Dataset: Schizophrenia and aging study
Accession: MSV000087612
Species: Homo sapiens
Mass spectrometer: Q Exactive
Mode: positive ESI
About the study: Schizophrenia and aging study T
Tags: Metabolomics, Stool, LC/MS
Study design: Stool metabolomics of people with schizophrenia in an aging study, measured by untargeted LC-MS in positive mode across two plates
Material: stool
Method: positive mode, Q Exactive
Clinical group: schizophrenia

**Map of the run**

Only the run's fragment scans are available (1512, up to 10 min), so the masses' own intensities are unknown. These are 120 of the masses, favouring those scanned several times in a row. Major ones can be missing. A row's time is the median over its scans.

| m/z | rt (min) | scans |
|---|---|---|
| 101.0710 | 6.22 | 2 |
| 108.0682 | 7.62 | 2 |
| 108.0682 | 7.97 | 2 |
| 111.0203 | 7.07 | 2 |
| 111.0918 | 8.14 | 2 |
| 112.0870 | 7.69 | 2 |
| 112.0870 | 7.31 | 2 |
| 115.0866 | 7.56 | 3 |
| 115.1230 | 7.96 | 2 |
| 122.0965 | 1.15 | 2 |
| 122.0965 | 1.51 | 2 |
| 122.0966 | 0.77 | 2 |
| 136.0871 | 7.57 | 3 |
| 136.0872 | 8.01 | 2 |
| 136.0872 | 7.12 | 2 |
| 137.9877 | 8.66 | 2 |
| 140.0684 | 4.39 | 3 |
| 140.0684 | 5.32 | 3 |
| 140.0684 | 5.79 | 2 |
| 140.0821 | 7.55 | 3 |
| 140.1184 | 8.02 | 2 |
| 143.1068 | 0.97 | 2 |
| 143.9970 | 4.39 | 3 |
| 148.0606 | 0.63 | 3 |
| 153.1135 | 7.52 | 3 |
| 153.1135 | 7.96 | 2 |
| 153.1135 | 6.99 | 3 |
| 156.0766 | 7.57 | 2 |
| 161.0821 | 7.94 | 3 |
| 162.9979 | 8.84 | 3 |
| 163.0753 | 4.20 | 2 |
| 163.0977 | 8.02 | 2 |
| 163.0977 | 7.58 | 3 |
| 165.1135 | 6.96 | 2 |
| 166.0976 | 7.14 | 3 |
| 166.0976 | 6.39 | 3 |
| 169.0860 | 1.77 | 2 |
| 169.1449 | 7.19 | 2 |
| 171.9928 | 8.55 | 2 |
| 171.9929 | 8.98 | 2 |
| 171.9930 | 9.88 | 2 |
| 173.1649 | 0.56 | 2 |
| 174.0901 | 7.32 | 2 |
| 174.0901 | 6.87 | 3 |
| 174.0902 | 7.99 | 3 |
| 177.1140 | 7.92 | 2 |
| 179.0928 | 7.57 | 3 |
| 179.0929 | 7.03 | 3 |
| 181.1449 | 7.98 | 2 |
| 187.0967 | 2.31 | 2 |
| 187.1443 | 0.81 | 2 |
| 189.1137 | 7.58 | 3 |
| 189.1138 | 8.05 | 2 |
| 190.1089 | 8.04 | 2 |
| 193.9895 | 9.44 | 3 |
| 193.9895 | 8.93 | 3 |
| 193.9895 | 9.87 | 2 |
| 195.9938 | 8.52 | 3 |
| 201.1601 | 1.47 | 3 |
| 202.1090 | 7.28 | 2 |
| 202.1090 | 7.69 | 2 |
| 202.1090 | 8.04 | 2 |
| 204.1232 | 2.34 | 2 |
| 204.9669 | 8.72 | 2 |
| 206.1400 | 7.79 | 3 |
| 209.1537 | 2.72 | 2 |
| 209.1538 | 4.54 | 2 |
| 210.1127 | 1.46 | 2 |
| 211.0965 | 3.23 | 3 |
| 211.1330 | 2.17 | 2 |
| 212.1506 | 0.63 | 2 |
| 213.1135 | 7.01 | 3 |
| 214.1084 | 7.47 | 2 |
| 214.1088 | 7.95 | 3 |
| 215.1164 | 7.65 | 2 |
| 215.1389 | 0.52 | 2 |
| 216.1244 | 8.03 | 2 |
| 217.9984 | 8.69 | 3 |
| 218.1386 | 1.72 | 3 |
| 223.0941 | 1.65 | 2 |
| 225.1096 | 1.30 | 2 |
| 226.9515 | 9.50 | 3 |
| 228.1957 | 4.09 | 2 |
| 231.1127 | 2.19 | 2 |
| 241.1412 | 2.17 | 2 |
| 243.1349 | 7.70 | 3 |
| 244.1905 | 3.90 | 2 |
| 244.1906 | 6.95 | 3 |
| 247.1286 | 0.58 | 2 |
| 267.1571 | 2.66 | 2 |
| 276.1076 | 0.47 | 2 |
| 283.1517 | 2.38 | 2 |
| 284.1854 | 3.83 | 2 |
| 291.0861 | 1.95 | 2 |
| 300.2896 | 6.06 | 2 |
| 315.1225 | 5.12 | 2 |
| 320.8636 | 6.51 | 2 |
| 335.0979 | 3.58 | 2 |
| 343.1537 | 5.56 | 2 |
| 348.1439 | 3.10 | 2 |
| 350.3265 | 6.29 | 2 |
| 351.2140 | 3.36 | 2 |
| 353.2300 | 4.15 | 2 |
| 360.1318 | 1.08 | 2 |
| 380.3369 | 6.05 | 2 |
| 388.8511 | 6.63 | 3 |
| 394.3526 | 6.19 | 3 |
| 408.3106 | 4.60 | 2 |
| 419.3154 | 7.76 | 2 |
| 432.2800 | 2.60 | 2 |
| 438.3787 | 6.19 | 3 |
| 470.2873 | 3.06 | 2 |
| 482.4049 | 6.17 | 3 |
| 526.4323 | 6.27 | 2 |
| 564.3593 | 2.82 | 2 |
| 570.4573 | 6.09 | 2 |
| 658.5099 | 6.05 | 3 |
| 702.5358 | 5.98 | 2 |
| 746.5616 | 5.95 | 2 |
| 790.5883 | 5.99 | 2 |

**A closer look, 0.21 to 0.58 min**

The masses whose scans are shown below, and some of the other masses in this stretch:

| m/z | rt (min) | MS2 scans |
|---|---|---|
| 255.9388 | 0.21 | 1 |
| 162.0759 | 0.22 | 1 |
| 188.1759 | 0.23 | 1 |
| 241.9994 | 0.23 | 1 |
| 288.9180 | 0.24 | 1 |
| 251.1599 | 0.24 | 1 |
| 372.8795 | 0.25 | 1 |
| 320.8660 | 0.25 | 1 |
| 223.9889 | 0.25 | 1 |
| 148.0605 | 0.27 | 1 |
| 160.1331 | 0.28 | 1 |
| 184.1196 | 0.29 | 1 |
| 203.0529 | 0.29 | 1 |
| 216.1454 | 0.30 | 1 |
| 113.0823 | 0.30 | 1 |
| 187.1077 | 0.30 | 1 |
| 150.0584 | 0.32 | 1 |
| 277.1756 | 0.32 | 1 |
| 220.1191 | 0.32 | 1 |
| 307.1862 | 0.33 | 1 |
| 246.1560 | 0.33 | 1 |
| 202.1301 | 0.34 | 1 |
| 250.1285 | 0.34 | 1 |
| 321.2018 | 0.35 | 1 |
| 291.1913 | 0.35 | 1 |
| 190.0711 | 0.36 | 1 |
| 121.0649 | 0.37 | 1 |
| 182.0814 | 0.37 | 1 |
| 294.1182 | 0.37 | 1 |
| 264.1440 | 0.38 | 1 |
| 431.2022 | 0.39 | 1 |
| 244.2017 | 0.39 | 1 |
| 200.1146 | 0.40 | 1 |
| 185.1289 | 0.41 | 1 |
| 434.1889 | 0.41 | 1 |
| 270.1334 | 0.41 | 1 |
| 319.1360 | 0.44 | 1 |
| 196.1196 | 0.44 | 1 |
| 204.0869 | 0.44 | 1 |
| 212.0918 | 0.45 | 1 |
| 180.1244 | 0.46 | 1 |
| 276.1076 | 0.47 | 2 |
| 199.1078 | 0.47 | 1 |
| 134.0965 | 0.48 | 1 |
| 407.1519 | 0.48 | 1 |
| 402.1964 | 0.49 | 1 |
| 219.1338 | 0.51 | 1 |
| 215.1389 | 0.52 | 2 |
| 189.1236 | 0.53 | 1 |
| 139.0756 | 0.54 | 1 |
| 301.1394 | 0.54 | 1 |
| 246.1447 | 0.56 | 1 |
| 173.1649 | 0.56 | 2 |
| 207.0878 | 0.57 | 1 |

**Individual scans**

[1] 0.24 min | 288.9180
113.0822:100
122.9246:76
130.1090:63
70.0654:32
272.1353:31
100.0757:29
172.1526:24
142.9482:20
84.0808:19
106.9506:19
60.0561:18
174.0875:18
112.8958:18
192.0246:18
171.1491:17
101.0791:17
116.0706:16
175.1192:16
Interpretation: Reads as inorganic or metal-containing ion. This scan alone may not settle the call.

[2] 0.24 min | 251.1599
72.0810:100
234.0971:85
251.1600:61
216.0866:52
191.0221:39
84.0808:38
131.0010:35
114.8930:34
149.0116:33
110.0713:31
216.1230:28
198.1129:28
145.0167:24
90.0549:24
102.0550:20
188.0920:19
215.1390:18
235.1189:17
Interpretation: Likely formula C10H22N2O5 ([M+H]+, ion C10H23N2O5+).

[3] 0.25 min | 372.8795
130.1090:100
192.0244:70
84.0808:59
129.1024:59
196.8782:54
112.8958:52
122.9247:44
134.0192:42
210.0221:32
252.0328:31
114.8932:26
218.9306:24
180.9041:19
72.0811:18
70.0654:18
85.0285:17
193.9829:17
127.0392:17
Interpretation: Reads as inorganic or metal-containing ion. This scan alone may not settle the call.

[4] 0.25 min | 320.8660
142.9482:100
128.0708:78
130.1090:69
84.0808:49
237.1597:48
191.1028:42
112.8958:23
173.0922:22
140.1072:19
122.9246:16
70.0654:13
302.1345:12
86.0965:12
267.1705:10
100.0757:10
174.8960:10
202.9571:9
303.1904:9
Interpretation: Reads as inorganic or metal-containing ion. This scan alone may not settle the call.

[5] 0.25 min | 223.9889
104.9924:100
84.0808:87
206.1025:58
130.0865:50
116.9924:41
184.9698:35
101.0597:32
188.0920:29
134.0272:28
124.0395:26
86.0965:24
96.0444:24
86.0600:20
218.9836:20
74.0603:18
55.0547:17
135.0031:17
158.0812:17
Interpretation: Reads as inorganic or metal-containing ion. This scan alone may not settle the call.

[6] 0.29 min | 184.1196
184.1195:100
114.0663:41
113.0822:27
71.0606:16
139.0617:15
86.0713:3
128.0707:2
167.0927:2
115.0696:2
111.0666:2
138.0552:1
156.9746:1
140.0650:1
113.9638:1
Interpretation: Composition C7H14N5O+; not identified further.
Peak assignments: 71.0606 = C3H7N2+ loss of C4H7N3O | 86.0713 = C3H8N3+ loss of C4H6N2O | 111.0666 = C4H7N4+ loss of C3H7NO | 113.0822 = C4H9N4+ loss of C3H5NO | 114.0663 = C4H8N3O+ loss of C3H6N2 | 139.0617 = C5H7N4O+ loss of C2H7N | 167.0927 = C7H11N4O+ loss of NH3 | 184.1195 = precursor

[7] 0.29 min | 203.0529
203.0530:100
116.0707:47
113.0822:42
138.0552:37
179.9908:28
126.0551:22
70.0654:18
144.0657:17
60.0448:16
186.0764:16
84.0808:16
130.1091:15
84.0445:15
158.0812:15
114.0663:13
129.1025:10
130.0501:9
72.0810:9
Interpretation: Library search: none. Formula: undetermined. Small ions: 138.0552 C7H8NO2+, 130.0501 C5H8NO3+, 126.0551 C6H8NO2+, 84.0445 C4H6NO+, 60.0448 C2H6NO+.

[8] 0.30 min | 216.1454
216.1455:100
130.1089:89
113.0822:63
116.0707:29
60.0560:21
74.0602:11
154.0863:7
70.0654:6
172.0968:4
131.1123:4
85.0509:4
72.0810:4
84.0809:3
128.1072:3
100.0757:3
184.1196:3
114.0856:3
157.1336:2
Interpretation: Likely formula C8H17N5O2 ([M+H]+, ion C8H18N5O2+).
Peak assignments: 70.0654 = C4H8N+ loss of C4H10N4O2 | 72.0810 = C4H10N+ loss of C4H8N4O2 | 74.0602 = C3H8NO+ loss of C5H10N4O | 113.0822 = C4H9N4+ loss of C4H9NO2 | 116.0707 = C5H10NO2+ loss of C3H8N4 | 216.1455 = precursor

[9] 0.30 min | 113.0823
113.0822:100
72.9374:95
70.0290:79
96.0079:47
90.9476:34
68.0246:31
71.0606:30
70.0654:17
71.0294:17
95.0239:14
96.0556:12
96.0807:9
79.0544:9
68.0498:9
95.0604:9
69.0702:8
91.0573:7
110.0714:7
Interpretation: Likely formula C4H8N4 ([M+H]+, ion C4H9N4+).

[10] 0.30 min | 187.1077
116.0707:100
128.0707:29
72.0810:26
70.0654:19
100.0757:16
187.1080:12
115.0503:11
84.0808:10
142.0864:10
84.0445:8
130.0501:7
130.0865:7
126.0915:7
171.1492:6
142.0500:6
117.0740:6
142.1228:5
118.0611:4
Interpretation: Likely formula C8H14N2O3 ([M+H]+, ion C8H15N2O3+).
Chance of each structure for C8H14N2O3 [M+H]+: Alanyl-proline, CC(N)C(=O)N1CCCC1C(=O)O: 0.30 | 1-[2-(methylamino)acetyl]pyrrolidine-2-carboxylic acid, CNCC(=O)N1CCCC1C(=O)O: 0.03 | not listed: 0.67
Peak assignments: 70.0654 = C4H8N+ loss of C4H7NO3 | 72.0810 = C4H10N+ loss of C4H5NO3 | 84.0445 = C4H6NO+ loss of C4H9NO2 | 84.0808 = C5H10N+ loss of C3H5NO3 | 100.0757 = C5H10NO+ loss of C3H5NO2 | 115.0503 = C4H7N2O2+ loss of C4H8O | 116.0707 = C5H10NO2+ loss of C3H5NO | 126.0915 = C7H12NO+ loss of CH3NO2 | 128.0707 = C6H10NO2+ loss of C2H5NO | 130.0501 = C5H8NO3+ loss of C3H7N | 130.0865 = C6H12NO2+ loss of C2H3NO | 142.0500 = C6H8NO3+ loss of C2H7N | 142.0864 = C7H12NO2+ loss of CH3NO | 187.1080 = precursor

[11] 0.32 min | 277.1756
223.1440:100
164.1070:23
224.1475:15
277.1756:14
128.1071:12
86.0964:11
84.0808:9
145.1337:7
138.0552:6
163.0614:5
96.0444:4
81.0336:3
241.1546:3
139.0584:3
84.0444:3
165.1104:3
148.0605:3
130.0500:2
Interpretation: Likely formula C12H24N2O5 ([M+H]+, ion C12H25N2O5+).
Chance of each structure for C12H24N2O5 [M+H]+: CC(=O)NCCCCCNCC(=O)C(O)C(O)CO (in silico): 0.15 | CC(=O)NCCCCCNCC1(O)OCC(O)C1O (in silico): 0.05 | not listed: 0.80
Peak assignments: 84.0808 = C5H10N+ loss of C7H15NO5 | 86.0964 = C5H12N+ loss of C7H13NO5 | 96.0444 = C5H6NO+ | 128.1071 = C7H14NO+ loss of C5H11NO4 | 138.0552 = C7H8NO2+ | 145.1337 = C7H17N2O+ loss of C5H8O4 | 164.1070 = C10H14NO+ | 223.1440 = C12H19N2O2+ loss of 3 H2O | 277.1756 = precursor

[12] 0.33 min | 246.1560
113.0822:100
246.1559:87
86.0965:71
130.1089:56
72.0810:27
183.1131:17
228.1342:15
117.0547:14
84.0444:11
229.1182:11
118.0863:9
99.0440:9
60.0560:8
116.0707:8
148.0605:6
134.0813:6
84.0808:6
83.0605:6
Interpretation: Tentative composition C9H20N5O3+. The call may need more than this one scan.
Peak assignments: 72.0810 = C4H10N+ loss of C5H10N4O3 | 83.0605 = C4H7N2+ loss of C5H13N3O3 | 84.0444 = C4H6NO+ loss of C5H14N4O2 | 84.0808 = C5H10N+ loss of C4H10N4O3 | 86.0965 = C5H12N+ loss of C4H8N4O3 | 99.0440 = C5H7O2+ loss of C4H13N5O | 113.0822 = C4H9N4+ loss of C5H11NO3 | 116.0707 = C5H10NO2+ loss of C4H10N4O | 117.0547 = C5H9O3+ loss of C4H11N5 | 118.0863 = C5H12NO2+ loss of C4H8N4O | 134.0813 = C5H12NO3+ loss of C4H8N4 | 246.1559 = precursor

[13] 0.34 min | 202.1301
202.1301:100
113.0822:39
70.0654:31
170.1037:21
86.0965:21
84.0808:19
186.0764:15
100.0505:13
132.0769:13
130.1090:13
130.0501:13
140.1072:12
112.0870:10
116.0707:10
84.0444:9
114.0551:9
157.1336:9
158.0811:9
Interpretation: Tentative composition C7H16N5O2+. Another ion of the same compound would help confirm this.
Peak assignments: 70.0654 = C4H8N+ loss of C3H8N4O2 | 84.0444 = C4H6NO+ loss of C3H10N4O | 84.0808 = C5H10N+ loss of C2H6N4O2 | 86.0965 = C5H12N+ loss of C2H4N4O2 | 100.0505 = C3H6N3O+ loss of C4H10N2O | 112.0870 = C5H10N3+ loss of C2H6N2O2 | 113.0822 = C4H9N4+ loss of C3H7NO2 | 114.0551 = C5H8NO2+ loss of C2H8N4 | 116.0707 = C5H10NO2+ loss of C2H6N4 | 132.0769 = C4H10N3O2+ loss of C3H6N2 | 170.1037 = C6H12N5O+ loss of CH4O | 202.1301 = precursor

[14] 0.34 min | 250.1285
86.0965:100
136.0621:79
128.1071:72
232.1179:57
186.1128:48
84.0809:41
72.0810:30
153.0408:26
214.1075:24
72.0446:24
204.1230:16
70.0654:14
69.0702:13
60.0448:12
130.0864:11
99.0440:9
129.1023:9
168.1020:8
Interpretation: Likely formula C10H19NO6 ([M+H]+, ion C10H20NO6+).
Peak assignments: 60.0448 = C2H6NO+ loss of C8H14O5 | 69.0702 = C5H9+ loss of C5H11NO6 | 70.0654 = C4H8N+ loss of C6H12O6 | 72.0446 = C3H6NO+ loss of C7H14O5 | 72.0810 = C4H10N+ loss of C6H10O6 | 84.0809 = C5H10N+ loss of C5H10O6 | 86.0965 = C5H12N+ loss of C5H8O6 | 99.0440 = C5H7O2+ loss of C5H13NO4 | 128.1071 = C7H14NO+ loss of C3H6O5 | 130.0864 = C6H12NO2+ loss of C4H8O4 | 168.1020 = C9H14NO2+ | 186.1128 = C9H16NO3+ loss of CH2O2 + H2O | 204.1230 = C9H18NO4+ loss of CH2O2 | 214.1075 = C10H16NO4+ loss of 2 H2O | 232.1179 = C10H18NO5+ loss of H2O

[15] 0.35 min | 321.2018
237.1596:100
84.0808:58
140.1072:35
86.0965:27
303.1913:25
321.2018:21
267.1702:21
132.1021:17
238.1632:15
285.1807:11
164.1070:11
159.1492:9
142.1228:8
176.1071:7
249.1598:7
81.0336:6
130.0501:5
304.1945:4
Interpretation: Likely formula C14H28N2O6 ([M+H]+, ion C14H29N2O6+).
Chance of each structure for C14H28N2O6 [M+H]+: CCC(=O)NCCCCCNCC(=O)C(O)C(O)C(O)CO (in silico): 0.20 | not listed: 0.80
Peak assignments: 81.0336 = C5H5O+ | 84.0808 = C5H10N+ | 86.0965 = C5H12N+ | 130.0501 = C5H8NO3+ loss of C9H21NO3 | 132.1021 = C6H14NO2+ loss of C8H15NO4 | 140.1072 = C8H14NO+ loss of C6H15NO5 | 142.1228 = C8H16NO+ loss of C6H13NO5 | 159.1492 = C8H19N2O+ loss of C6H10O5 | 164.1070 = C10H14NO+ | 176.1071 = C11H14NO+ | 237.1596 = C13H21N2O2+ | 249.1598 = C14H21N2O2+ | 267.1702 = C14H23N2O3+ loss of 3 H2O | 285.1807 = C14H25N2O4+ loss of 2 H2O | 303.1913 = C14H27N2O5+ loss of H2O | 321.2018 = precursor

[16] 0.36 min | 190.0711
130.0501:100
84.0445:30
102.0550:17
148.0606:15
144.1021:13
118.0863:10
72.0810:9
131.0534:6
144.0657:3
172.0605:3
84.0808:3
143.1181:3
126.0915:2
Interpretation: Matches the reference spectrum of N-acetyl-dl-glutamic acid. Formula C7H11NO5, ion [M+H]+, structure CC(=O)NC(CCC(=O)O)C(=O)O.
Peak assignments: 72.0810 = C4H10N+ loss of C3H2O5 | 84.0445 = C4H6NO+ loss of C3H6O4 | 84.0808 = C5H10N+ loss of C2H2O5 | 102.0550 = C4H8NO2+ loss of C3H4O3 | 118.0863 = C5H12NO2+ loss of C2O3 | 130.0501 = C5H8NO3+ loss of C2H4O2 | 144.0657 = C6H10NO3+ loss of CH2O2 | 148.0606 = C5H10NO4+ loss of C2H2O | 172.0605 = C7H10NO4+ loss of H2O

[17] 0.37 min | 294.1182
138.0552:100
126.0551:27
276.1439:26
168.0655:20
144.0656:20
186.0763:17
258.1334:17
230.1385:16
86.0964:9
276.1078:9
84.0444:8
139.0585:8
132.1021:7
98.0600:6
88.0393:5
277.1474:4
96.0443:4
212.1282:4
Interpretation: [M+H]+ of C11H19NO8; best candidate, uncertain: N-Acetylmuramic Acid, CC(=O)NC1C(O)OC(CO)C(O)C1OC(C)C(=O)O.
Chance of each structure for C11H19NO8 [M+H]+: N-Acetylmuramic Acid, CC(=O)NC1C(O)OC(CO)C(O)C1OC(C)C(=O)O: 0.69 | not listed: 0.31
Peak assignments: 84.0444 = C4H6NO+ | 86.0964 = C5H12N+ | 88.0393 = C3H6NO2+ | 96.0443 = C5H6NO+ loss of C6H14O7 | 98.0600 = C5H8NO+ loss of C6H12O7 | 126.0551 = C6H8NO2+ loss of C5H12O6 | 132.1021 = C6H14NO2+ loss of C5H6O6 | 138.0552 = C7H8NO2+ | 144.0656 = C6H10NO3+ loss of C5H10O5 | 168.0655 = C8H10NO3+ | 186.0763 = C8H12NO4+ loss of C3H8O4 | 276.1078 = C11H18NO7+ loss of H2O

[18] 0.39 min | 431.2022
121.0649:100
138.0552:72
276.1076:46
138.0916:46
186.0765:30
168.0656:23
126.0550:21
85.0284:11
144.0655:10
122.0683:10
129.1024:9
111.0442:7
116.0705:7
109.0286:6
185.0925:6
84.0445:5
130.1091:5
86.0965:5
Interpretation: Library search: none. Ranked ion formulas (unconfirmed): C19H31N2O9+, score 0.75. Assuming C19H31N2O9+: assigned product ions: 276.1076 C11H18NO7+, 186.0765 C8H12NO4+, 185.0925 C8H13N2O3+, 168.0656 C8H10NO3+, 144.0655 C6H10NO3+, 138.0916 C8H12NO+, 138.0552 C7H8NO2+, 129.1024 C6H13N2O+, 126.0550 C6H8NO2+, 121.0649 C8H9O+, 116.0705 C5H10NO2+, 111.0442 C6H7O2+, 109.0286 C6H5O2+, 86.0965 C5H12N+, 85.0284 C4H5O2+, 84.0445 C4H6NO+.

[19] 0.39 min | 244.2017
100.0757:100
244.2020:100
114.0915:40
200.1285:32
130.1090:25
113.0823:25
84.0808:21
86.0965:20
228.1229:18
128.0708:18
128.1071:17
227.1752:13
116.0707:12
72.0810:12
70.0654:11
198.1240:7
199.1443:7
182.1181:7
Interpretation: Likely formula C12H25N3O2 ([M+H]+, ion C12H26N3O2+).
Chance of each structure for C12H25N3O2 [M+H]+: CCC(=O)NCCCCNCCCNC(C)=O (in silico): 0.17 | CCC(=O)NCCCNCCCCNC(C)=O (in silico): 0.04 | not listed: 0.79
Peak assignments: 70.0654 = C4H8N+ loss of C8H18N2O2 | 72.0810 = C4H10N+ loss of C8H16N2O2 | 84.0808 = C5H10N+ loss of C7H16N2O2 | 86.0965 = C5H12N+ loss of C7H14N2O2 | 100.0757 = C5H10NO+ loss of C7H16N2O | 114.0915 = C6H12NO+ loss of C6H14N2O | 116.0707 = C5H10NO2+ loss of C7H16N2 | 128.0708 = C6H10NO2+ loss of C6H16N2 | 128.1071 = C7H14NO+ loss of C5H12N2O | 199.1443 = C10H19N2O2+ loss of C2H7N | 227.1752 = C12H23N2O2+ loss of NH3 | 244.2020 = precursor

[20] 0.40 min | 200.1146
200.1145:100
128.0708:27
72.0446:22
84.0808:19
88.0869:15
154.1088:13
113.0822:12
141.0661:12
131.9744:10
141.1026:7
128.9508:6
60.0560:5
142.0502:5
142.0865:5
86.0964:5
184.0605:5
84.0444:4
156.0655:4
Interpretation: Tentative composition C7H14N5O2+.
Peak assignments: 72.0446 = C3H6NO+ loss of C4H8N4O | 84.0444 = C4H6NO+ loss of C3H8N4O | 84.0808 = C5H10N+ loss of C2H4N4O2 | 86.0964 = C5H12N+ loss of C2H2N4O2 | 88.0869 = C3H10N3+ loss of C4H4N2O2 | 113.0822 = C4H9N4+ loss of C3H5NO2 | 141.0661 = C6H9N2O2+ loss of CH5N3 | 154.1088 = C6H12N5+ loss of CH2O2 | 200.1145 = precursor

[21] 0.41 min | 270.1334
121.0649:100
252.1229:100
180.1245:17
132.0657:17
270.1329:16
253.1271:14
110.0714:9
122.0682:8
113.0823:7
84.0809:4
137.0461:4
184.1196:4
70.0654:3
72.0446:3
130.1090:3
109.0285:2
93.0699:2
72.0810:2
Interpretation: Likely formula C13H19NO5 ([M+H]+, ion C13H20NO5+).
Peak assignments: 84.0809 = C5H10N+ loss of C8H10O5 | 121.0649 = C8H9O+ loss of C5H11NO4 | 132.0657 = C5H10NO3+ loss of C8H10O2 | 252.1229 = C13H18NO4+ loss of H2O | 270.1329 = precursor

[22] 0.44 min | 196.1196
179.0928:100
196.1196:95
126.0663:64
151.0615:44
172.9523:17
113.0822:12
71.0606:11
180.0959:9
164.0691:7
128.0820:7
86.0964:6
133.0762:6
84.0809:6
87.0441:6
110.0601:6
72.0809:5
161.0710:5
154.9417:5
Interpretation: Formula only (level 4): C8H13N5O, [M+H]+.
Peak assignments: 71.0606 = C3H7N2+ loss of C5H7N3O | 72.0809 = C4H10N+ loss of C4H4N4O | 84.0809 = C5H10N+ loss of C3H4N4O | 86.0964 = C5H12N+ loss of C3H2N4O | 110.0601 = C6H8NO+ loss of C2H6N4 | 113.0822 = C4H9N4+ loss of C4H5NO | 126.0663 = C5H8N3O+ loss of C3H6N2 | 128.0820 = C5H10N3O+ loss of C3H4N2 | 151.0615 = C6H7N4O+ loss of C2H7N | 179.0928 = C8H11N4O+ loss of NH3 | 196.1196 = precursor

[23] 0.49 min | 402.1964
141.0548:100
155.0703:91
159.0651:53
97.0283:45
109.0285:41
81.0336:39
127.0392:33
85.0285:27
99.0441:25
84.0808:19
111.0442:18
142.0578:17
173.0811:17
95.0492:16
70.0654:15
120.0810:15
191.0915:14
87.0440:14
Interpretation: Likely formula C15H28O11 ([M+NH4]+, ion C15H32NO11+).
Peak assignments: 81.0336 = C5H5O+ | 85.0285 = C4H5O2+ | 87.0440 = C4H7O2+ | 95.0492 = C6H7O+ | 97.0283 = C5H5O2+ | 99.0441 = C5H7O2+ | 109.0285 = C6H5O2+ | 111.0442 = C6H7O2+ | 127.0392 = C6H7O3+ | 141.0548 = C7H9O3+ | 155.0703 = C8H11O3+ | 159.0651 = C7H11O4+ | 173.0811 = C8H13O4+ | 191.0915 = C8H15O5+

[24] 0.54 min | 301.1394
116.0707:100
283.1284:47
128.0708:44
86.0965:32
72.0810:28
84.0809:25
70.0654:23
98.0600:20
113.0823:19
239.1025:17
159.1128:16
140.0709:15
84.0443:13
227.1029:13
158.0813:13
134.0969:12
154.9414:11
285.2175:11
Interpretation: Likely formula C13H20N2O6 ([M+H]+, ion C13H21N2O6+).
Peak assignments: 70.0654 = C4H8N+ | 72.0810 = C4H10N+ | 84.0443 = C4H6NO+ | 84.0809 = C5H10N+ | 86.0965 = C5H12N+ | 98.0600 = C5H8NO+ | 116.0707 = C5H10NO2+ loss of C8H11NO4 | 128.0708 = C6H10NO2+ loss of C7H11NO4 | 134.0969 = C9H12N+ loss of C4H9NO6 | 140.0709 = C7H10NO2+ loss of C6H11NO4 | 158.0813 = C7H12NO3+ loss of C6H9NO3 | 159.1128 = C7H15N2O2+ loss of C6H6O4 | 227.1029 = C10H15N2O4+ loss of C3H6O2 | 239.1025 = C11H15N2O4+ loss of C2H6O2 | 283.1284 = C13H19N2O5+ loss of H2O

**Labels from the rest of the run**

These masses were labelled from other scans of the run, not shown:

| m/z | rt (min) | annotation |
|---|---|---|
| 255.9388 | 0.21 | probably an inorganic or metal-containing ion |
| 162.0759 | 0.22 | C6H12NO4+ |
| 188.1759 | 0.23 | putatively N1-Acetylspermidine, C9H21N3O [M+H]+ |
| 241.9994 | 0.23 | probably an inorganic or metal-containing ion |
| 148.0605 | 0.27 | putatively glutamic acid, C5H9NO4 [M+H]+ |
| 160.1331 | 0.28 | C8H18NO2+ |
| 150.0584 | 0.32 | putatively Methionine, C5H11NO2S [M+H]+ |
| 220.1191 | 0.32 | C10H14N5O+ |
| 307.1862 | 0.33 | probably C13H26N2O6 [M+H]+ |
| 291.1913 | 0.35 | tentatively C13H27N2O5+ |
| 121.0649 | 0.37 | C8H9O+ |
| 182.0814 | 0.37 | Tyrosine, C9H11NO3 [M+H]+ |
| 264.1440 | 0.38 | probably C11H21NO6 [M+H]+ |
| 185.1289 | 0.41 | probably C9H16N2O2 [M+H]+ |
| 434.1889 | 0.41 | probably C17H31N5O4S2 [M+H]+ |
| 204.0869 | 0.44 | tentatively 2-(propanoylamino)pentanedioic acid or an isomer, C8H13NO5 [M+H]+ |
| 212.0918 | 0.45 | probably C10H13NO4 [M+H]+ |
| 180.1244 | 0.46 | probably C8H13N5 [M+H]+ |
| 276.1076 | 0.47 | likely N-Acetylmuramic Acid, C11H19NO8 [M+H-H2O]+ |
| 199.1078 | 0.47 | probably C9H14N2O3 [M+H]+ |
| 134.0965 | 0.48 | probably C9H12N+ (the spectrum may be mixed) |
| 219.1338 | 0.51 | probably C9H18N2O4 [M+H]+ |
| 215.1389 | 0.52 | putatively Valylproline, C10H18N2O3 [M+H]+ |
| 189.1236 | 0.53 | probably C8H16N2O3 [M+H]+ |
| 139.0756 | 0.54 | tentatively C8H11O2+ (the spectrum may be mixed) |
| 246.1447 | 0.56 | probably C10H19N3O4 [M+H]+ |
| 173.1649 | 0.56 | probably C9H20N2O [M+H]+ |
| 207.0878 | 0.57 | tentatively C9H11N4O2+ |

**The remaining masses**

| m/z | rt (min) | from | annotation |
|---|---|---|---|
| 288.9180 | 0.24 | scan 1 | probably an inorganic or metal-containing ion |
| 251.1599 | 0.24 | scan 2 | probably C10H22N2O5 [M+H]+ |
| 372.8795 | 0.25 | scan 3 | probably an inorganic or metal-containing ion |
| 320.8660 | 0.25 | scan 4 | probably an inorganic or metal-containing ion |
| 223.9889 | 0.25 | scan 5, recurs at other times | probably an inorganic or metal-containing ion (perhaps background, or a peak's tail) |
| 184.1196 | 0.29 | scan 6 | C7H14N5O+ |
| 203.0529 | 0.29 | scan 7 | unknown |
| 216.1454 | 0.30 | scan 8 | probably C8H17N5O2 [M+H]+ |
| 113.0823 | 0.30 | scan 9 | probably C4H8N4 [M+H]+ |
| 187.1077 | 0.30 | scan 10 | probably C8H14N2O3 [M+H]+ |
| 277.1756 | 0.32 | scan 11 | probably C12H24N2O5 [M+H]+ |
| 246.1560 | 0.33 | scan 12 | tentatively C9H20N5O3+ |
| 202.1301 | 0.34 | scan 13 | tentatively C7H16N5O2+ |
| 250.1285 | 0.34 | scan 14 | probably C10H19NO6 [M+H]+ |
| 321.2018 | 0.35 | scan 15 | probably C14H28N2O6 [M+H]+ |
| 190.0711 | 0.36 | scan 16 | putatively N-acetyl-dl-glutamic acid, C7H11NO5 [M+H]+ |
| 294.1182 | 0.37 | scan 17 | tentatively N-Acetylmuramic Acid, C11H19NO8 [M+H]+ |
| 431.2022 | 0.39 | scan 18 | unknown |
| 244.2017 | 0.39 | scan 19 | probably C12H25N3O2 [M+H]+ |
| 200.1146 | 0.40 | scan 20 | tentatively C7H14N5O2+ |
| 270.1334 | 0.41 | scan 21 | probably C13H19NO5 [M+H]+ |
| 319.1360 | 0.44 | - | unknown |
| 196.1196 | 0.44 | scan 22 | probably C8H13N5O [M+H]+ |
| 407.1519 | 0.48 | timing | probably [M+Na]+ of the molecule that gives 402.1964 (C15H28O11) |
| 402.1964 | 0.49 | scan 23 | probably C15H28O11 [M+NH4]+ |
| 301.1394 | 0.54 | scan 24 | probably C13H20N2O6 [M+H]+ |

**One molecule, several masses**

- At 0.49 min, 2 masses probably come from one molecule, C15H28O11: 402.1964 [M+NH4]+ and 407.1519 [M+Na]+.